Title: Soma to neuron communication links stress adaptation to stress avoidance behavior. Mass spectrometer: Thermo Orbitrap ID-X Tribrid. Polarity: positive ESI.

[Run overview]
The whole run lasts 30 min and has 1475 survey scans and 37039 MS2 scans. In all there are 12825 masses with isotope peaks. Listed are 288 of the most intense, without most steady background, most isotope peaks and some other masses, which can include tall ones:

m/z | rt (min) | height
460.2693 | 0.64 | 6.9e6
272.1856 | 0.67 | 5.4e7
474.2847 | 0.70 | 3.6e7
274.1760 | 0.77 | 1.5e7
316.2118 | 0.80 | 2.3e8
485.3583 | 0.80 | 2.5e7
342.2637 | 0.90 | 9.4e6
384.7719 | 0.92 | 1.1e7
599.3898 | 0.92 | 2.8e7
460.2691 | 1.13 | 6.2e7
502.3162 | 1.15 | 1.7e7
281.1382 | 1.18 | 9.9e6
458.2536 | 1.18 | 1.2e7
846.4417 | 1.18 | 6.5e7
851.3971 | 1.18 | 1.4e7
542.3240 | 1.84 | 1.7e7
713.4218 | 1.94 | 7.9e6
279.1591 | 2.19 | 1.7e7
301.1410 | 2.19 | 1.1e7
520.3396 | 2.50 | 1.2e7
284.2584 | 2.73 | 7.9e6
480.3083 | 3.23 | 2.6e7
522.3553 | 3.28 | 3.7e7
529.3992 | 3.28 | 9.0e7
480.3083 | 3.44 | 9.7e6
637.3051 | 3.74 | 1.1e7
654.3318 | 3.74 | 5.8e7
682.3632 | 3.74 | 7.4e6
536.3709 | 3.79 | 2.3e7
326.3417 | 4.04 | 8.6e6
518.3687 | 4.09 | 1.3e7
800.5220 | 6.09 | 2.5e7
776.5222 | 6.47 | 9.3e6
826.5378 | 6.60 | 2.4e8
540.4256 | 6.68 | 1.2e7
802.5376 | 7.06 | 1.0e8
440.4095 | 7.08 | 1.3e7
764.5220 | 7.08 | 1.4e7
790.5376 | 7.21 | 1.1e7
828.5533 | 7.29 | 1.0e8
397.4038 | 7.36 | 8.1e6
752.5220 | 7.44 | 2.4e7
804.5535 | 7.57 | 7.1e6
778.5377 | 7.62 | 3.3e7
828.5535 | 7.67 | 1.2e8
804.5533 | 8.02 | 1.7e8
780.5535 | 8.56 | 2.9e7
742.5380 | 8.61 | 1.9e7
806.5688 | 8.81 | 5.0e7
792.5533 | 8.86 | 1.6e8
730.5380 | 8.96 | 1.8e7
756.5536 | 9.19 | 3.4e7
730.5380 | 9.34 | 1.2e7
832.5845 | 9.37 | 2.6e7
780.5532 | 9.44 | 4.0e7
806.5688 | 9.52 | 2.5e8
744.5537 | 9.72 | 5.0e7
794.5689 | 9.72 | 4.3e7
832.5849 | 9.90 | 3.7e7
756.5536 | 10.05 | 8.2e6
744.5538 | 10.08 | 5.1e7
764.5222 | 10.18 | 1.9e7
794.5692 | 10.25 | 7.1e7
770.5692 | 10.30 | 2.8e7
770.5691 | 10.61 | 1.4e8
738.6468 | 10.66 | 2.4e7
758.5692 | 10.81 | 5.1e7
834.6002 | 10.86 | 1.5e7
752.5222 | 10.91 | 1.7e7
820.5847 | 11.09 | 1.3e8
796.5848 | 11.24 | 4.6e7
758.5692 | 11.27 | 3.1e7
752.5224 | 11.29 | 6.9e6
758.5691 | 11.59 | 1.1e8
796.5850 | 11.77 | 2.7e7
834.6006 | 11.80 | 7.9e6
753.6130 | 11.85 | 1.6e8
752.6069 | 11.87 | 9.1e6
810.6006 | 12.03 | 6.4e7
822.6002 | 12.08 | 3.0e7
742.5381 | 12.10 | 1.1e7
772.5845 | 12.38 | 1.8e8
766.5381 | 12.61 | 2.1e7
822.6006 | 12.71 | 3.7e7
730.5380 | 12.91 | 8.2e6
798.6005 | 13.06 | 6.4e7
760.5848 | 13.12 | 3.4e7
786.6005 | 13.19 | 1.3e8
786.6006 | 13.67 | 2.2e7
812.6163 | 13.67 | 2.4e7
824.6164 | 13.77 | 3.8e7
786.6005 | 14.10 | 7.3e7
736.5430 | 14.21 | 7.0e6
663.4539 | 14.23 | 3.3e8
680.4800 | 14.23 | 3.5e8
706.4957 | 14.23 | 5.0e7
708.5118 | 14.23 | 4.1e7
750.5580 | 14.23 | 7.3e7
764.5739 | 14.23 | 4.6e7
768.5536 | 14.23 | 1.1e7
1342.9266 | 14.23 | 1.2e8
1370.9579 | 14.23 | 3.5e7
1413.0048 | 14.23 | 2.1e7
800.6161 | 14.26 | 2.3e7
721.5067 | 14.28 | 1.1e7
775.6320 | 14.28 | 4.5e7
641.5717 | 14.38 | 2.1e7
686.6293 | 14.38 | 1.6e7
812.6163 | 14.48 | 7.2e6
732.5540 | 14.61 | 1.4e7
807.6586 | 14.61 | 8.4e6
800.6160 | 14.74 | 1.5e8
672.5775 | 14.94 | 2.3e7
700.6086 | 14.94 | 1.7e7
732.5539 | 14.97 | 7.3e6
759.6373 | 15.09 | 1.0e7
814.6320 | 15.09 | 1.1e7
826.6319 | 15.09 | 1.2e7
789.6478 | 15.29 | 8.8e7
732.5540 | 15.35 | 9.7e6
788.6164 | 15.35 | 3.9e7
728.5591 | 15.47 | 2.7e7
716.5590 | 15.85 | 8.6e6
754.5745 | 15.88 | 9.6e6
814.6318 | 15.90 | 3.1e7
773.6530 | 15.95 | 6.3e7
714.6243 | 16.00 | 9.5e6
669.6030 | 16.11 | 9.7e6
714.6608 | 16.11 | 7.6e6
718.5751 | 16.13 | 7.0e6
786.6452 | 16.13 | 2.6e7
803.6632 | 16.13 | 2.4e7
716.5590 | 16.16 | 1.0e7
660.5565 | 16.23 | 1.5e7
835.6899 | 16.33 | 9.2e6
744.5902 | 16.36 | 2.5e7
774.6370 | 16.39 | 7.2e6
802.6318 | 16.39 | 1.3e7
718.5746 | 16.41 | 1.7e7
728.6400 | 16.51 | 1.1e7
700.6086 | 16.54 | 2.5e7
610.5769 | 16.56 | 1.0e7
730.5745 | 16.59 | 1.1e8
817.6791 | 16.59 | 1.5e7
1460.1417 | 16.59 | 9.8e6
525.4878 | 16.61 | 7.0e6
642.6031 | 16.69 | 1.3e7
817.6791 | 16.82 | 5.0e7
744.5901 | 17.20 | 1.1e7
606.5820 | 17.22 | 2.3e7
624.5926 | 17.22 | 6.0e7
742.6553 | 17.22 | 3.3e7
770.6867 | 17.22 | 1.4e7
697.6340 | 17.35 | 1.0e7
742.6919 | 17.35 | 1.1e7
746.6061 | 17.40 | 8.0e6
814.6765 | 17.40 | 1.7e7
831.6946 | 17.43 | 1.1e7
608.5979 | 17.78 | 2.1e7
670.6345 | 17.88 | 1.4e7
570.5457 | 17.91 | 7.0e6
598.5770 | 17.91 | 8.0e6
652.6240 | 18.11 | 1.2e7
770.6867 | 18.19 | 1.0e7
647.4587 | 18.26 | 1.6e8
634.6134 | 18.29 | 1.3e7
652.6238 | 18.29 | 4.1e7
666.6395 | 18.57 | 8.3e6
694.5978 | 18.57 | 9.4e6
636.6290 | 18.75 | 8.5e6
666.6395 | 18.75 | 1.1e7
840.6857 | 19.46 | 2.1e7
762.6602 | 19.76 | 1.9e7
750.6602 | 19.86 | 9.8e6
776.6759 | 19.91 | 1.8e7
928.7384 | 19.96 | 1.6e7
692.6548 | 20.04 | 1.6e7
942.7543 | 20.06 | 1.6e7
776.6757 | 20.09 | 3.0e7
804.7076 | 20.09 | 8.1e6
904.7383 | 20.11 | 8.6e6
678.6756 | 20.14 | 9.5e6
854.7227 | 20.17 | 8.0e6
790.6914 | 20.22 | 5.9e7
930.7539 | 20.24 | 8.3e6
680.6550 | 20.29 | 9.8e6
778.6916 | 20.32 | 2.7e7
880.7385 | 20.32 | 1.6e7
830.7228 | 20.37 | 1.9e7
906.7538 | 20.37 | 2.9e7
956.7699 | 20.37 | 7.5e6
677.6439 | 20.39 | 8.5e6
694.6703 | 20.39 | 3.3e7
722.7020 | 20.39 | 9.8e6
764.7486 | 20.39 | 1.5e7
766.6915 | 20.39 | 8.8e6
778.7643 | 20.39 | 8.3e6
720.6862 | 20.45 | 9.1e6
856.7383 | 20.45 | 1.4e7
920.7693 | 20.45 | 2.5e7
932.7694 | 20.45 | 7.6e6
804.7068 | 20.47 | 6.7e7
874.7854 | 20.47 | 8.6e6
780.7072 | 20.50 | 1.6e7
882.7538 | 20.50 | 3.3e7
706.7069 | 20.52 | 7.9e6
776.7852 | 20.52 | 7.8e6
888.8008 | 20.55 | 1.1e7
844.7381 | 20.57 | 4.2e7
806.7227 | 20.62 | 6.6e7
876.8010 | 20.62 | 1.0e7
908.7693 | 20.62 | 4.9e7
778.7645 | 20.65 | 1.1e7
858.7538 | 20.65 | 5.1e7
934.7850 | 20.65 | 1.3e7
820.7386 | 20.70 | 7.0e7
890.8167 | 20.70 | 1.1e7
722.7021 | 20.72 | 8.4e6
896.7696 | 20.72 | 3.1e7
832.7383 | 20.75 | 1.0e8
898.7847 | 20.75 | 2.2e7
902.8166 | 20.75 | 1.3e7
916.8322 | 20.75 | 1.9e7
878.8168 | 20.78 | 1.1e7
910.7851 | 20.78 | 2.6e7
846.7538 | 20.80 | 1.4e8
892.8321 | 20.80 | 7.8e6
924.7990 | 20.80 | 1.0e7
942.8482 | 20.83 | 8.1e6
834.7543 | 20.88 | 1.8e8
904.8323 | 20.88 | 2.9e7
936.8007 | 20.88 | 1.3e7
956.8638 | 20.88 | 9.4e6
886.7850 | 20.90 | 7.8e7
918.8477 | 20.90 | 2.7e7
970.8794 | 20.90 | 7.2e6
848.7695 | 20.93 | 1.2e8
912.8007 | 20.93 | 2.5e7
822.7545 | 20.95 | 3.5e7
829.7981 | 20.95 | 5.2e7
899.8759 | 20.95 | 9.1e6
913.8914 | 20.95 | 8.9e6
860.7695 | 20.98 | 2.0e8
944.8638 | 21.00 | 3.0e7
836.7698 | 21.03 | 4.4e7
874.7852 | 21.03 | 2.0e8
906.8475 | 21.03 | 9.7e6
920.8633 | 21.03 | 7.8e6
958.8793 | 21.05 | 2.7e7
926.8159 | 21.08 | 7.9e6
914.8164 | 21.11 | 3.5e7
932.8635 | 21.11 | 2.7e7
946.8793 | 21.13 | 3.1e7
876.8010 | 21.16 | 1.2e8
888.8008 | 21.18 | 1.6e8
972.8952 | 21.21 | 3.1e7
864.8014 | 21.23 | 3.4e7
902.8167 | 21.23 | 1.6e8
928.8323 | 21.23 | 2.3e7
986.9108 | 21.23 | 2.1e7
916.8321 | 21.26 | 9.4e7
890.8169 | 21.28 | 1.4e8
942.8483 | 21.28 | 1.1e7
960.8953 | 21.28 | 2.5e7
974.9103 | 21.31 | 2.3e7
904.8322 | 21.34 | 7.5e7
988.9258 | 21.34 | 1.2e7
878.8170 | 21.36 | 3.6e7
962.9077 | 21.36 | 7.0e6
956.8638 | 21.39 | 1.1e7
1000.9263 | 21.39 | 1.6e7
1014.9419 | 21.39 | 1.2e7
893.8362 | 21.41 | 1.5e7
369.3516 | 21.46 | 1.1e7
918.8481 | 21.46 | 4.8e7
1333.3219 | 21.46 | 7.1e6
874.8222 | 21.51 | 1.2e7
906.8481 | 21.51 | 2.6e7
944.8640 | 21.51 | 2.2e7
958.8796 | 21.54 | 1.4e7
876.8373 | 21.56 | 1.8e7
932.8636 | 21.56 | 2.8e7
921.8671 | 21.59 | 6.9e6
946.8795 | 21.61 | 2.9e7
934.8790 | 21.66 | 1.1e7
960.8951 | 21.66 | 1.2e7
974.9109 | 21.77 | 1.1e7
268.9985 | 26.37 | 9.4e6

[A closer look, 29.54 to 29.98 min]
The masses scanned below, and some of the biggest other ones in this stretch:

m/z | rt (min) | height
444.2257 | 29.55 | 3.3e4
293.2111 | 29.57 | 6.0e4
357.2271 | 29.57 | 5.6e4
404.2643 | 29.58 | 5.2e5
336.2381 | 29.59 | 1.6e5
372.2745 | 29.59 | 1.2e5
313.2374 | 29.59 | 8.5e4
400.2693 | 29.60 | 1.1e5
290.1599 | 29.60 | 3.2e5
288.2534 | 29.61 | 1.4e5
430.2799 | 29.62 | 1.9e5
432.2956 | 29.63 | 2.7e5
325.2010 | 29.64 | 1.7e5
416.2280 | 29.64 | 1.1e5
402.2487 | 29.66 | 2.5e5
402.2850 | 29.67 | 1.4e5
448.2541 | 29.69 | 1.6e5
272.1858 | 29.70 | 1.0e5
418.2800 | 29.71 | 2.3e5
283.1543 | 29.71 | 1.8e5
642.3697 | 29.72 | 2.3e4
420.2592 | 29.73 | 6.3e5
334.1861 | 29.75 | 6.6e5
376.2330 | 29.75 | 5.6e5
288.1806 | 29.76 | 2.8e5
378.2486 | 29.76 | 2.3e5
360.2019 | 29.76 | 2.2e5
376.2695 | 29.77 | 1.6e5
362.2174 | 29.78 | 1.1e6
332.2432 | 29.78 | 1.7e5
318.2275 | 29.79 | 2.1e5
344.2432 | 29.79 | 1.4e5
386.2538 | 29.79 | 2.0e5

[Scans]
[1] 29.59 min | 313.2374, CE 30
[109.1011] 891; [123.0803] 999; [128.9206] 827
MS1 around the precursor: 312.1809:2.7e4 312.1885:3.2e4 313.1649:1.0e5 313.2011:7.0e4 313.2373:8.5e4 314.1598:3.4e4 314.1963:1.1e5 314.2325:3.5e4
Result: The ion is C18H33O4+.
Assigned peaks: 109.1011: C8H13+; 123.0803: C8H11O+ (C10H22O3 lost)

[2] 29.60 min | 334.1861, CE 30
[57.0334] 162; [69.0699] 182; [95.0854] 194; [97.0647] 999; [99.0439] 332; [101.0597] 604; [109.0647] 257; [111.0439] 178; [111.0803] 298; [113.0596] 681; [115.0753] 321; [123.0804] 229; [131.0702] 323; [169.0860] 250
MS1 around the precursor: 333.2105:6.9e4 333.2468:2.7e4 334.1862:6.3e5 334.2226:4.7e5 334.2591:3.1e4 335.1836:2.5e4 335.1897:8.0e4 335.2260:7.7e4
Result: The ion is C15H28NO7+.
Assigned peaks: 57.0334: C3H5O+; 69.0699: C5H9+; 95.0854: C7H11+; 97.0647: C6H9O+; 99.0439: C5H7O2+; 101.0597: C5H9O2+; 109.0647: C7H9O+; 111.0439: C6H7O2+; 111.0803: C7H11O+; 113.0596: C6H9O2+; 115.0753: C6H11O2+; 123.0804: C8H11O+; 131.0702: C6H11O3+; 169.0860: C9H13O3+ (C6H15NO4 lost)

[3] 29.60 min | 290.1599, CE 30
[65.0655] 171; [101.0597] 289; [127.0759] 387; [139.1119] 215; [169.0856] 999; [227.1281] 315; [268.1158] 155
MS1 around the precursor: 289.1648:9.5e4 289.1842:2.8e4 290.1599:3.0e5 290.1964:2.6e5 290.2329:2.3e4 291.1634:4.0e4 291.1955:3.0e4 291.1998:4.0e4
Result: The ion is C13H24NO6+.
Assigned peaks: 101.0597: C5H9O2+ (C8H15NO4 lost); 127.0759: C7H11O2+ (C6H13NO4 lost); 139.1119: C9H15O+ (C4H9NO5 lost); 169.0856: C9H13O3+ (C4H11NO3 lost); 227.1281: C12H19O4+ (CH5NO2 lost)

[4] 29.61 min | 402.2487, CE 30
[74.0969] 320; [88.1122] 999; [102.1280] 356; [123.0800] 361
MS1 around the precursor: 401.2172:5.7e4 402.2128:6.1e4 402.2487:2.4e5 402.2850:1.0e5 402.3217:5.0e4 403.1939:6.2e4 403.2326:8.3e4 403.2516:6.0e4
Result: The ion is C20H36NO7+. This ion alone may not settle the call.
Assigned peaks: 74.0969: C4H12N+; 88.1122: C5H14N+; 102.1280: C6H16N+; 123.0800: C8H11O+

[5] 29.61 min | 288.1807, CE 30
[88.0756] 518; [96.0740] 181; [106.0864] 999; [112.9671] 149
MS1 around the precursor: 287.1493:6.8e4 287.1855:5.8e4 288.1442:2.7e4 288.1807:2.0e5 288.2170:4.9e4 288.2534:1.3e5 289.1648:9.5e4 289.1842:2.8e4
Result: The ion is C14H26NO5+.
Assigned peaks: 88.0756: C4H10NO+; 106.0864: C4H12NO2+ (C10H14O3 lost)

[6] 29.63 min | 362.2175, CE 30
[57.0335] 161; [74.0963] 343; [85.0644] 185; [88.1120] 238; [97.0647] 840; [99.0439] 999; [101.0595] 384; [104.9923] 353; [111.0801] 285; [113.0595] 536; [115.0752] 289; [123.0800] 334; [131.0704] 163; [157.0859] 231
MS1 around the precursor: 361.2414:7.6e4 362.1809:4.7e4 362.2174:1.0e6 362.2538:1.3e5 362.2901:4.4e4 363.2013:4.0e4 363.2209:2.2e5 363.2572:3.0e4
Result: The ion is C17H32NO7+.
Assigned peaks: 57.0335: C3H5O+; 85.0644: C5H9O+; 97.0647: C6H9O+; 99.0439: C5H7O2+; 101.0595: C5H9O2+; 111.0801: C7H11O+; 113.0595: C6H9O2+; 115.0752: C6H11O2+; 123.0800: C8H11O+; 131.0704: C6H11O3+; 157.0859: C8H13O3+

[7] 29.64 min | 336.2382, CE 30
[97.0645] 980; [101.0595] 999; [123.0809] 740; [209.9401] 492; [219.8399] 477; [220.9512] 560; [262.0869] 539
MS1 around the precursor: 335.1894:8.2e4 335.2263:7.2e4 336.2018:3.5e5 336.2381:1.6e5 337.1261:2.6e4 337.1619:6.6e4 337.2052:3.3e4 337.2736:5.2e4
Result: The ion is C16H34NO6+. This scan alone may not settle the call. The spectrum may be mixed.
Assigned peaks: 97.0645: C6H9O+; 101.0595: C5H9O2+; 123.0809: C8H11O+

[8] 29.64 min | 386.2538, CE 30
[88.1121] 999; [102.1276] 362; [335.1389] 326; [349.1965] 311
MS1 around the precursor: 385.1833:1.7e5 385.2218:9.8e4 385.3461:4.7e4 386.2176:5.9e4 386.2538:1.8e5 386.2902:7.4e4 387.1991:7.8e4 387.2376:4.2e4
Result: Tentative composition C20H36NO6+. This scan alone may not settle the call. The spectrum may be mixed.
Assigned peaks: 88.1121: C5H14N+; 102.1276: C6H16N+

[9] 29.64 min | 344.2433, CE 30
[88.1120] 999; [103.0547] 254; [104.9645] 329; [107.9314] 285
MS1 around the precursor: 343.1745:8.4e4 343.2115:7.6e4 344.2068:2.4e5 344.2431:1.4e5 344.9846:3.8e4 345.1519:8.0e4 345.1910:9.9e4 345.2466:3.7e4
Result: The ion is C18H34NO5+. This scan alone may not settle the call. The spectrum may be mixed.
Assigned peaks: 88.1120: C5H14N+; 103.0547: C8H7+

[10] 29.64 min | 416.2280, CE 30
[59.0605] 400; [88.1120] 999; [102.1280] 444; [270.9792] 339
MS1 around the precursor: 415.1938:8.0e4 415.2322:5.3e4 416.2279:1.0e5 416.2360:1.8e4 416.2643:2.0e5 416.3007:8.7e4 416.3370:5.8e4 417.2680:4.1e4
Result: Tentative composition C20H34NO8+. This ion alone may not settle the call. The spectrum may be mixed.
Assigned peaks: 88.1120: C5H14N+; 102.1280: C6H16N+

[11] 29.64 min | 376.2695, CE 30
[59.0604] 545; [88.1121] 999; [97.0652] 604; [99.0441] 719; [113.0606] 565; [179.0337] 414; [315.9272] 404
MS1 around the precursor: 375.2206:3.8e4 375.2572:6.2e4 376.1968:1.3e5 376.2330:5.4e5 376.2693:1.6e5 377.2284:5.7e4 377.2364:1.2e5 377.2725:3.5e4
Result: Tentative composition C19H38NO6+. This scan alone may not settle the call. The spectrum may be mixed.
Assigned peaks: 88.1121: C5H14N+; 97.0652: C6H9O+; 99.0441: C5H7O2+

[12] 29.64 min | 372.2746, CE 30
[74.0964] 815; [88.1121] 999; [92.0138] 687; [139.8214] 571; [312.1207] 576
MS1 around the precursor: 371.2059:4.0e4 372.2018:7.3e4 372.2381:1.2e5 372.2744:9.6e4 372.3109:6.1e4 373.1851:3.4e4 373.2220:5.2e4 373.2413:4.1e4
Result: Tentative composition C20H38NO5+. The spectrum may be mixed.

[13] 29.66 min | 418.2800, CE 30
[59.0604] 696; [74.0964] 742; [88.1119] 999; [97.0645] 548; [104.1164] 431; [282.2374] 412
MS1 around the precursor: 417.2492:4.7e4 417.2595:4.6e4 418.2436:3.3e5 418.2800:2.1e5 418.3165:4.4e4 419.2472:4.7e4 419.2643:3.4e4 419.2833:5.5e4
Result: Tentative composition C21H40NO7+. This scan alone may not settle the call. The spectrum may be mixed.
Assigned peaks: 74.0964: C4H12N+; 88.1119: C5H14N+; 97.0645: C6H9O+

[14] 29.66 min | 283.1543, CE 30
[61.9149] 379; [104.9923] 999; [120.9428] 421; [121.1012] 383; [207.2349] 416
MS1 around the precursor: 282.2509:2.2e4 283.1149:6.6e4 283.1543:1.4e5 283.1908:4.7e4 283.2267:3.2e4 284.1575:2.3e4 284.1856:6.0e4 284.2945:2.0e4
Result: The ion is C15H23O5+. Possibly formed in the source. Some main peaks are unassigned, so the spectrum may be mixed. The spectrum may be mixed.

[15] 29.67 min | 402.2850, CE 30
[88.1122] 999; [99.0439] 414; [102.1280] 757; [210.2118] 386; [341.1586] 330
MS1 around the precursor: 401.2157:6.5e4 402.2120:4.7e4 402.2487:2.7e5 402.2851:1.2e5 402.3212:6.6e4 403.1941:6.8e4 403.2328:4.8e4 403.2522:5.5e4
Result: Tentative composition C21H40NO6+. The spectrum may be mixed.
Assigned peaks: 88.1122: C5H14N+; 99.0439: C5H7O2+; 102.1280: C6H16N+

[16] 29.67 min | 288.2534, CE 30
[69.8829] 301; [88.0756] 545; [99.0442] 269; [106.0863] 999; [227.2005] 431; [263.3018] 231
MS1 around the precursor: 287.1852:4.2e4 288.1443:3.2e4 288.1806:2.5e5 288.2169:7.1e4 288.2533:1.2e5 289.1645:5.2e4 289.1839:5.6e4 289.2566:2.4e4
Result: [M+H]+ of C16H33NO3: Lauryl diethanolamide, CCCCCCCCCCCC(=O)N(CCO)CCO, or an isomer much like it. Class: Fatty Acyls.
Possible structures for C16H33NO3 [M+H]+ (probability): Lauryl diethanolamide, CCCCCCCCCCCC(=O)N(CCO)CCO: 15%; other: 85%
Assigned peaks: 88.0756: C4H10NO+; 99.0442: C5H7O2+; 106.0863: C4H12NO2+ (C12H22O lost); 227.2005: C14H27O2+ (C2H7NO lost)

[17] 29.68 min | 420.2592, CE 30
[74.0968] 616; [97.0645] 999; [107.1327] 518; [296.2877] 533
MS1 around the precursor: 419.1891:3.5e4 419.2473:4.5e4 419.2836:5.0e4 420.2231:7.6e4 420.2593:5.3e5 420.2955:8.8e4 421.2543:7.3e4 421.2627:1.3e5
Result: Tentative composition C20H38NO8+. This scan alone may not settle the call.
Assigned peaks: 74.0968: C4H12N+; 97.0645: C6H9O+

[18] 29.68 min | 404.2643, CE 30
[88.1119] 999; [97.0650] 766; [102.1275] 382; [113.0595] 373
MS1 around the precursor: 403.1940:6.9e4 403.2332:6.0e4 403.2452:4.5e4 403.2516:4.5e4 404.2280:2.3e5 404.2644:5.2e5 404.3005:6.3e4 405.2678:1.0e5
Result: Tentative composition C20H38NO7+.
Assigned peaks: 88.1119: C5H14N+; 97.0650: C6H9O+; 102.1275: C6H16N+; 113.0595: C6H9O2+

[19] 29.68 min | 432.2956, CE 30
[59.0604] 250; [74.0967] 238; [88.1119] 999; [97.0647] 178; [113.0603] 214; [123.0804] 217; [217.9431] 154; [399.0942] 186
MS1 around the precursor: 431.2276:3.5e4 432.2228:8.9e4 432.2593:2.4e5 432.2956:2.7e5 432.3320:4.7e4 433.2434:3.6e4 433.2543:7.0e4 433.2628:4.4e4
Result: Tentative composition C22H42NO7+. This scan alone may not settle the call. The spectrum may be mixed.
Assigned peaks: 74.0967: C4H12N+; 88.1119: C5H14N+; 97.0647: C6H9O+; 113.0603: C6H9O2+; 123.0804: C8H11O+

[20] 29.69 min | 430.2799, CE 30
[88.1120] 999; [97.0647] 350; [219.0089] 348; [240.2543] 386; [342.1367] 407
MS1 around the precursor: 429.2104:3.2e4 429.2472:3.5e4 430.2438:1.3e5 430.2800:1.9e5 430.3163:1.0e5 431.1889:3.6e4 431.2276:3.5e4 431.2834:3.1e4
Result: Tentative composition C22H40NO7+. This ion alone may not settle the call. The spectrum may be mixed.
Assigned peaks: 88.1120: C5H14N+; 97.0647: C6H9O+

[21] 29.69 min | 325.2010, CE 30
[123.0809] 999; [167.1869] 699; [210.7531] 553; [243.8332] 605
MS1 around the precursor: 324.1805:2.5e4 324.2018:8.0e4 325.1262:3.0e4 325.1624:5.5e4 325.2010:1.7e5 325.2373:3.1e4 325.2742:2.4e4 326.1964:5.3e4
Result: The ion is C18H29O5+. This scan alone may not settle the call. Some main peaks are unassigned, so the spectrum may be mixed.

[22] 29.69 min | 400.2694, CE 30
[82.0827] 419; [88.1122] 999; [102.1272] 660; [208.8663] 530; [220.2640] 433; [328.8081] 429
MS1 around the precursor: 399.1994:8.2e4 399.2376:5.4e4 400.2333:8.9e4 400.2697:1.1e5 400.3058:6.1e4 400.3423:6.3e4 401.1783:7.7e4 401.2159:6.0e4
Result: Tentative composition C21H38NO6+. This ion alone may not settle the call. The spectrum may be mixed.

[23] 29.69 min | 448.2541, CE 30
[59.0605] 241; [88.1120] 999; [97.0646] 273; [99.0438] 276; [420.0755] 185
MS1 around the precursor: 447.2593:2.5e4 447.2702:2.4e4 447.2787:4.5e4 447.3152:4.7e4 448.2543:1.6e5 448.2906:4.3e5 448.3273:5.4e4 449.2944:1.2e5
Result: Small ions: 99.0438 C5H7O2+, 97.0646 C6H9O+, 88.1120 C5H14N+, 59.0605 C2H7N2+. No formula scored well. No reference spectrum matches. The spectrum may be mixed.

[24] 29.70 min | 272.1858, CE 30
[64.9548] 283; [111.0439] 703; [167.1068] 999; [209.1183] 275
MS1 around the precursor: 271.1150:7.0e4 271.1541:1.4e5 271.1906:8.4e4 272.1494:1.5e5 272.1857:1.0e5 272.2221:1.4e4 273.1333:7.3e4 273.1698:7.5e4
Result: The ion is C14H26NO4+.
Assigned peaks: 111.0439: C6H7O2+ (C8H19NO2 lost); 167.1068: C10H15O2+ (C4H11NO2 lost)

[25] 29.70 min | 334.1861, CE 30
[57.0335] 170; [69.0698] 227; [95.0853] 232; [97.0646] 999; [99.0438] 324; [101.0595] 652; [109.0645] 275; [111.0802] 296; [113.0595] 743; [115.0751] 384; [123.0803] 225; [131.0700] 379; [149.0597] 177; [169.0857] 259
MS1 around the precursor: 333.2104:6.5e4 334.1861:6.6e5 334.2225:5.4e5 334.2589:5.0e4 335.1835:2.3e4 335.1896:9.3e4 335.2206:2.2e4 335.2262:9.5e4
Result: Likely formula C15H24O7 ([M+NH4]+, ion C15H28NO7+).
Assigned peaks: 57.0335: C3H5O+; 69.0698: C5H9+; 95.0853: C7H11+; 97.0646: C6H9O+; 99.0438: C5H7O2+; 101.0595: C5H9O2+; 109.0645: C7H9O+; 111.0802: C7H11O+; 113.0595: C6H9O2+; 115.0751: C6H11O2+; 123.0803: C8H11O+; 131.0700: C6H11O3+; 149.0597: C9H9O2+; 169.0857: C9H13O3+ (C6H15NO4 lost)

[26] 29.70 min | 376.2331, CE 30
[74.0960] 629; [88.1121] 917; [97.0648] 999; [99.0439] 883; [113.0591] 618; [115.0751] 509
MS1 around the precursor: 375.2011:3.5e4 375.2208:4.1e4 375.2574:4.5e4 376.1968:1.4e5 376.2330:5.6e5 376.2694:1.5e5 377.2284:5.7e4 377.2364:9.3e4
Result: Tentative composition C18H34NO7+.
Assigned peaks: 74.0960: C4H12N+; 88.1121: C5H14N+; 97.0648: C6H9O+; 99.0439: C5H7O2+; 113.0591: C6H9O2+; 115.0751: C6H11O2+

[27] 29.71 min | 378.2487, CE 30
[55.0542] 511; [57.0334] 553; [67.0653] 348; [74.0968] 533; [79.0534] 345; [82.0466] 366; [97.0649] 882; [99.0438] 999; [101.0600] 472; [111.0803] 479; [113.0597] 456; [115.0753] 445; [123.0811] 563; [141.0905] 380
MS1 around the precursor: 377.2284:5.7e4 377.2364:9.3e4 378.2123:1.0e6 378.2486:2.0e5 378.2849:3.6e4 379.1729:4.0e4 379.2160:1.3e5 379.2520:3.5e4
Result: The ion is C18H36NO7+.
Assigned peaks: 55.0542: C4H7+; 57.0334: C3H5O+; 79.0534: C6H7+; 97.0649: C6H9O+; 99.0438: C5H7O2+; 101.0600: C5H9O2+; 111.0803: C7H11O+; 113.0597: C6H9O2+; 115.0753: C6H11O2+; 123.0811: C8H11O+; 141.0905: C8H13O2+

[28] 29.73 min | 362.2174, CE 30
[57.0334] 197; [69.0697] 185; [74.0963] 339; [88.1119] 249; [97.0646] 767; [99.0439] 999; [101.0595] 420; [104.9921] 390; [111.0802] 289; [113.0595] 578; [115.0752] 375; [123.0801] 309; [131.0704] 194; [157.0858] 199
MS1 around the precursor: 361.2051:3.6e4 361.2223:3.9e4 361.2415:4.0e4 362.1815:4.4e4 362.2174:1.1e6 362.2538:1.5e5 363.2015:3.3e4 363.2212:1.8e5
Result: The ion is C17H32NO7+.
Assigned peaks: 57.0334: C3H5O+; 69.0697: C5H9+; 97.0646: C6H9O+; 99.0439: C5H7O2+; 101.0595: C5H9O2+; 111.0802: C7H11O+; 113.0595: C6H9O2+; 115.0752: C6H11O2+; 123.0801: C8H11O+; 131.0704: C6H11O3+; 157.0858: C8H13O3+

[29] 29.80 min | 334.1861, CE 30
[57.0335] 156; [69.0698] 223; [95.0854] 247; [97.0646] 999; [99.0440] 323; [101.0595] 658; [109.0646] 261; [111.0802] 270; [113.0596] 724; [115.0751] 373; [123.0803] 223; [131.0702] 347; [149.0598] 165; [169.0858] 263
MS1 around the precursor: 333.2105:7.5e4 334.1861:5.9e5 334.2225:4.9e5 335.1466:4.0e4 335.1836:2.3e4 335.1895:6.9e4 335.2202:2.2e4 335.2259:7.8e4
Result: The ion is C15H28NO7+.
Assigned peaks: 57.0335: C3H5O+; 69.0698: C5H9+; 95.0854: C7H11+; 97.0646: C6H9O+; 99.0440: C5H7O2+; 101.0595: C5H9O2+; 109.0646: C7H9O+; 111.0802: C7H11O+; 113.0596: C6H9O2+; 115.0751: C6H11O2+; 123.0803: C8H11O+; 131.0702: C6H11O3+; 149.0598: C9H9O2+; 169.0858: C9H13O3+ (C6H15NO4 lost)

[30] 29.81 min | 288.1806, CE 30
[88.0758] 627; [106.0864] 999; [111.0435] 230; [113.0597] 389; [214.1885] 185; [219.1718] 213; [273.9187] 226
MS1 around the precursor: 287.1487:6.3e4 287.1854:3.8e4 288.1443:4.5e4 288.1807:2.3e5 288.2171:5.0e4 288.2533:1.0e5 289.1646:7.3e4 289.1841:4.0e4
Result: The ion is C14H26NO5+.
Assigned peaks: 88.0758: C4H10NO+; 106.0864: C4H12NO2+ (C10H14O3 lost); 111.0435: C6H7O2+ (C8H19NO3 lost); 113.0597: C6H9O2+ (C8H17NO3 lost)

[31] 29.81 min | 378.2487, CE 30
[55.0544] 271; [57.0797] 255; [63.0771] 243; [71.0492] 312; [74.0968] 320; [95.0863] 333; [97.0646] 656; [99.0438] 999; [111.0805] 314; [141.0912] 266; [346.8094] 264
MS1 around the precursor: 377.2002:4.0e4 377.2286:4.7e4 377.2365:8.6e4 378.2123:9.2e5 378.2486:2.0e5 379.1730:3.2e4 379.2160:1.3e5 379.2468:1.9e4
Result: The ion is C18H36NO7+.
Assigned peaks: 55.0544: C4H7+; 71.0492: C4H7O+; 74.0968: C4H12N+; 95.0863: C7H11+; 97.0646: C6H9O+; 99.0438: C5H7O2+; 111.0805: C7H11O+; 141.0912: C8H13O2+

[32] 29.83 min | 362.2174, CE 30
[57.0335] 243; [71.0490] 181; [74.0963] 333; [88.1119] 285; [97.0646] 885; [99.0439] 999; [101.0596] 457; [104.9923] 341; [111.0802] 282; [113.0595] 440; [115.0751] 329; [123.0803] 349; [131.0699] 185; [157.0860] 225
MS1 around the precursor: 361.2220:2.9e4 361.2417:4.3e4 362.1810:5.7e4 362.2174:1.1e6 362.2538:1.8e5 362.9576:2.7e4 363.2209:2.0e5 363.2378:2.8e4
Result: Tentative composition C17H32NO7+.
Assigned peaks: 57.0335: C3H5O+; 71.0490: C4H7O+; 97.0646: C6H9O+; 99.0439: C5H7O2+; 101.0596: C5H9O2+; 111.0802: C7H11O+; 113.0595: C6H9O2+; 115.0751: C6H11O2+; 123.0803: C8H11O+; 131.0699: C6H11O3+; 157.0860: C8H13O3+

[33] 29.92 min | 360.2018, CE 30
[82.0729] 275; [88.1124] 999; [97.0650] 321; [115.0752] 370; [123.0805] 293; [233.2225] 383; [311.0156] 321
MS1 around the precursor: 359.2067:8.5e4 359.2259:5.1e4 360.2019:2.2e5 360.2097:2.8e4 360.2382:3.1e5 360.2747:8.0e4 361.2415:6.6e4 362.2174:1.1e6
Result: Tentative composition C17H30NO7+. This scan alone may not settle the call. The spectrum may be mixed.
Assigned peaks: 88.1124: C5H14N+; 97.0650: C6H9O+; 115.0752: C6H11O2+; 123.0805: C8H11O+

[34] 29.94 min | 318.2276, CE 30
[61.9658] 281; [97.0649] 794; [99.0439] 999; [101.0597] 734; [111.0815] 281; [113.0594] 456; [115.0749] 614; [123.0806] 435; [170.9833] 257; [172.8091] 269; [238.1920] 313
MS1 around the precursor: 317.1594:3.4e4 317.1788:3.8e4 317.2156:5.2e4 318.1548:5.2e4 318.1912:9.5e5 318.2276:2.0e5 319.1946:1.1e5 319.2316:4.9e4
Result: Tentative composition C16H32NO5+. The spectrum may be mixed.
Assigned peaks: 97.0649: C6H9O+; 99.0439: C5H7O2+; 101.0597: C5H9O2+; 113.0594: C6H9O2+; 115.0749: C6H11O2+; 123.0806: C8H11O+

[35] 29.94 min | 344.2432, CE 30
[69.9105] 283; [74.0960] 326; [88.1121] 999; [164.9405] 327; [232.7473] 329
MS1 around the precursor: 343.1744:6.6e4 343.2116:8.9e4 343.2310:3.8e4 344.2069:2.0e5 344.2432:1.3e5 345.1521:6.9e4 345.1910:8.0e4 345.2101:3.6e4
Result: Tentative composition C18H34NO5+. The spectrum may be mixed.
Assigned peaks: 74.0960: C4H12N+; 88.1121: C5H14N+

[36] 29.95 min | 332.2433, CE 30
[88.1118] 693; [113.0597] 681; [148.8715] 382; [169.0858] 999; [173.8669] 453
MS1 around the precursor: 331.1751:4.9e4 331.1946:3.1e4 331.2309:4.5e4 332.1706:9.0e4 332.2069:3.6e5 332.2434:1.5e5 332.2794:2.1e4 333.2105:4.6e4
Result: Tentative composition C17H34NO5+. This scan alone may not settle the call. The spectrum may be mixed.
Assigned peaks: 88.1118: C5H14N+; 113.0597: C6H9O2+; 169.0858: C9H13O3+

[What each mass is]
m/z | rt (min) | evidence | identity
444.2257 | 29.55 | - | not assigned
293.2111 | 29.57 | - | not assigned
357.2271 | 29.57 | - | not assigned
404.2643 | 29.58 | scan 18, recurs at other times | tentatively C20H38NO7+ (perhaps background, or a peak's tail)
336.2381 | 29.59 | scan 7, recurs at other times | probably C16H34NO6+ (the spectrum may be mixed) (perhaps background, or a peak's tail)
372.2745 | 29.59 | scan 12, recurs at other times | tentatively C20H38NO5+ (the spectrum may be mixed) (perhaps background, or a peak's tail)
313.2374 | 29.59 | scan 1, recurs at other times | C18H33O4+ (perhaps background, or a peak's tail)
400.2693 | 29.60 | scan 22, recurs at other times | tentatively C21H38NO6+ (the spectrum may be mixed) (perhaps background, or a peak's tail)
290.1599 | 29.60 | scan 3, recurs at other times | C13H24NO6+ (perhaps background, or a peak's tail)
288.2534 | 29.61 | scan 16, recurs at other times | Lauryl diethanolamide or an isomer, C16H33NO3 [M+H]+, usually a lab contaminant (perhaps background, or a peak's tail)
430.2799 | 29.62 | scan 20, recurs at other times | tentatively C22H40NO7+ (the spectrum may be mixed) (perhaps background, or a peak's tail)
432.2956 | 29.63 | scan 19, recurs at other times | tentatively C22H42NO7+ (the spectrum may be mixed) (perhaps background, or a peak's tail)
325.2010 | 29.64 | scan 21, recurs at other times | probably C18H29O5+ (the spectrum may be mixed) (perhaps background, or a peak's tail)
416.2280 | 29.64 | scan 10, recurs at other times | tentatively C20H34NO8+ (the spectrum may be mixed) (perhaps background, or a peak's tail)
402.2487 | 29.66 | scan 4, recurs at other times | probably C20H36NO7+ (perhaps background, or a peak's tail)
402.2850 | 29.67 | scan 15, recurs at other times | tentatively C21H40NO6+ (the spectrum may be mixed) (perhaps background, or a peak's tail)
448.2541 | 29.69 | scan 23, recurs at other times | not assigned (perhaps background, or a peak's tail)
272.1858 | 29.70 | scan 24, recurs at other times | C14H26NO4+ (perhaps background, or a peak's tail)
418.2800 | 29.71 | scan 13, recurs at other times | tentatively C21H40NO7+ (the spectrum may be mixed) (perhaps background, or a peak's tail)
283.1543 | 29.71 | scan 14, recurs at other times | probably C15H23O5+ (the spectrum may be mixed) (perhaps background, or a peak's tail)
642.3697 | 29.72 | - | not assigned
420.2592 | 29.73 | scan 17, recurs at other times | tentatively C20H38NO8+ (perhaps background, or a peak's tail)
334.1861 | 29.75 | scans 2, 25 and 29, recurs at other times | probably C15H24O7 [M+NH4]+ (perhaps background, or a peak's tail)
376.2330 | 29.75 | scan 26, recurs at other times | tentatively C18H34NO7+ (perhaps background, or a peak's tail)
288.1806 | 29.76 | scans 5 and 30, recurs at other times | C14H26NO5+ (perhaps background, or a peak's tail)
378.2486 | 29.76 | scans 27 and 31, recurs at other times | C18H36NO7+ (perhaps background, or a peak's tail)
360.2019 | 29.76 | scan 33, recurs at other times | tentatively C17H30NO7+ (the spectrum may be mixed) (perhaps background, or a peak's tail)
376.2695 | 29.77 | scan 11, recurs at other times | tentatively C19H38NO6+ (the spectrum may be mixed) (perhaps background, or a peak's tail)
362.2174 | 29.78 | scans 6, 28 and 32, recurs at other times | C17H32NO7+ (perhaps background, or a peak's tail)
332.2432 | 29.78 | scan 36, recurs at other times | tentatively C17H34NO5+ (the spectrum may be mixed) (perhaps background, or a peak's tail)
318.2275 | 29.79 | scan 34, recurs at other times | tentatively C16H32NO5+ (the spectrum may be mixed) (perhaps background, or a peak's tail)
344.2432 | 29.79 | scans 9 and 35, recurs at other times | probably C18H34NO5+ (the spectrum may be mixed) (perhaps background, or a peak's tail)
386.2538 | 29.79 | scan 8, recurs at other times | tentatively C20H36NO6+ (the spectrum may be mixed) (perhaps background, or a peak's tail)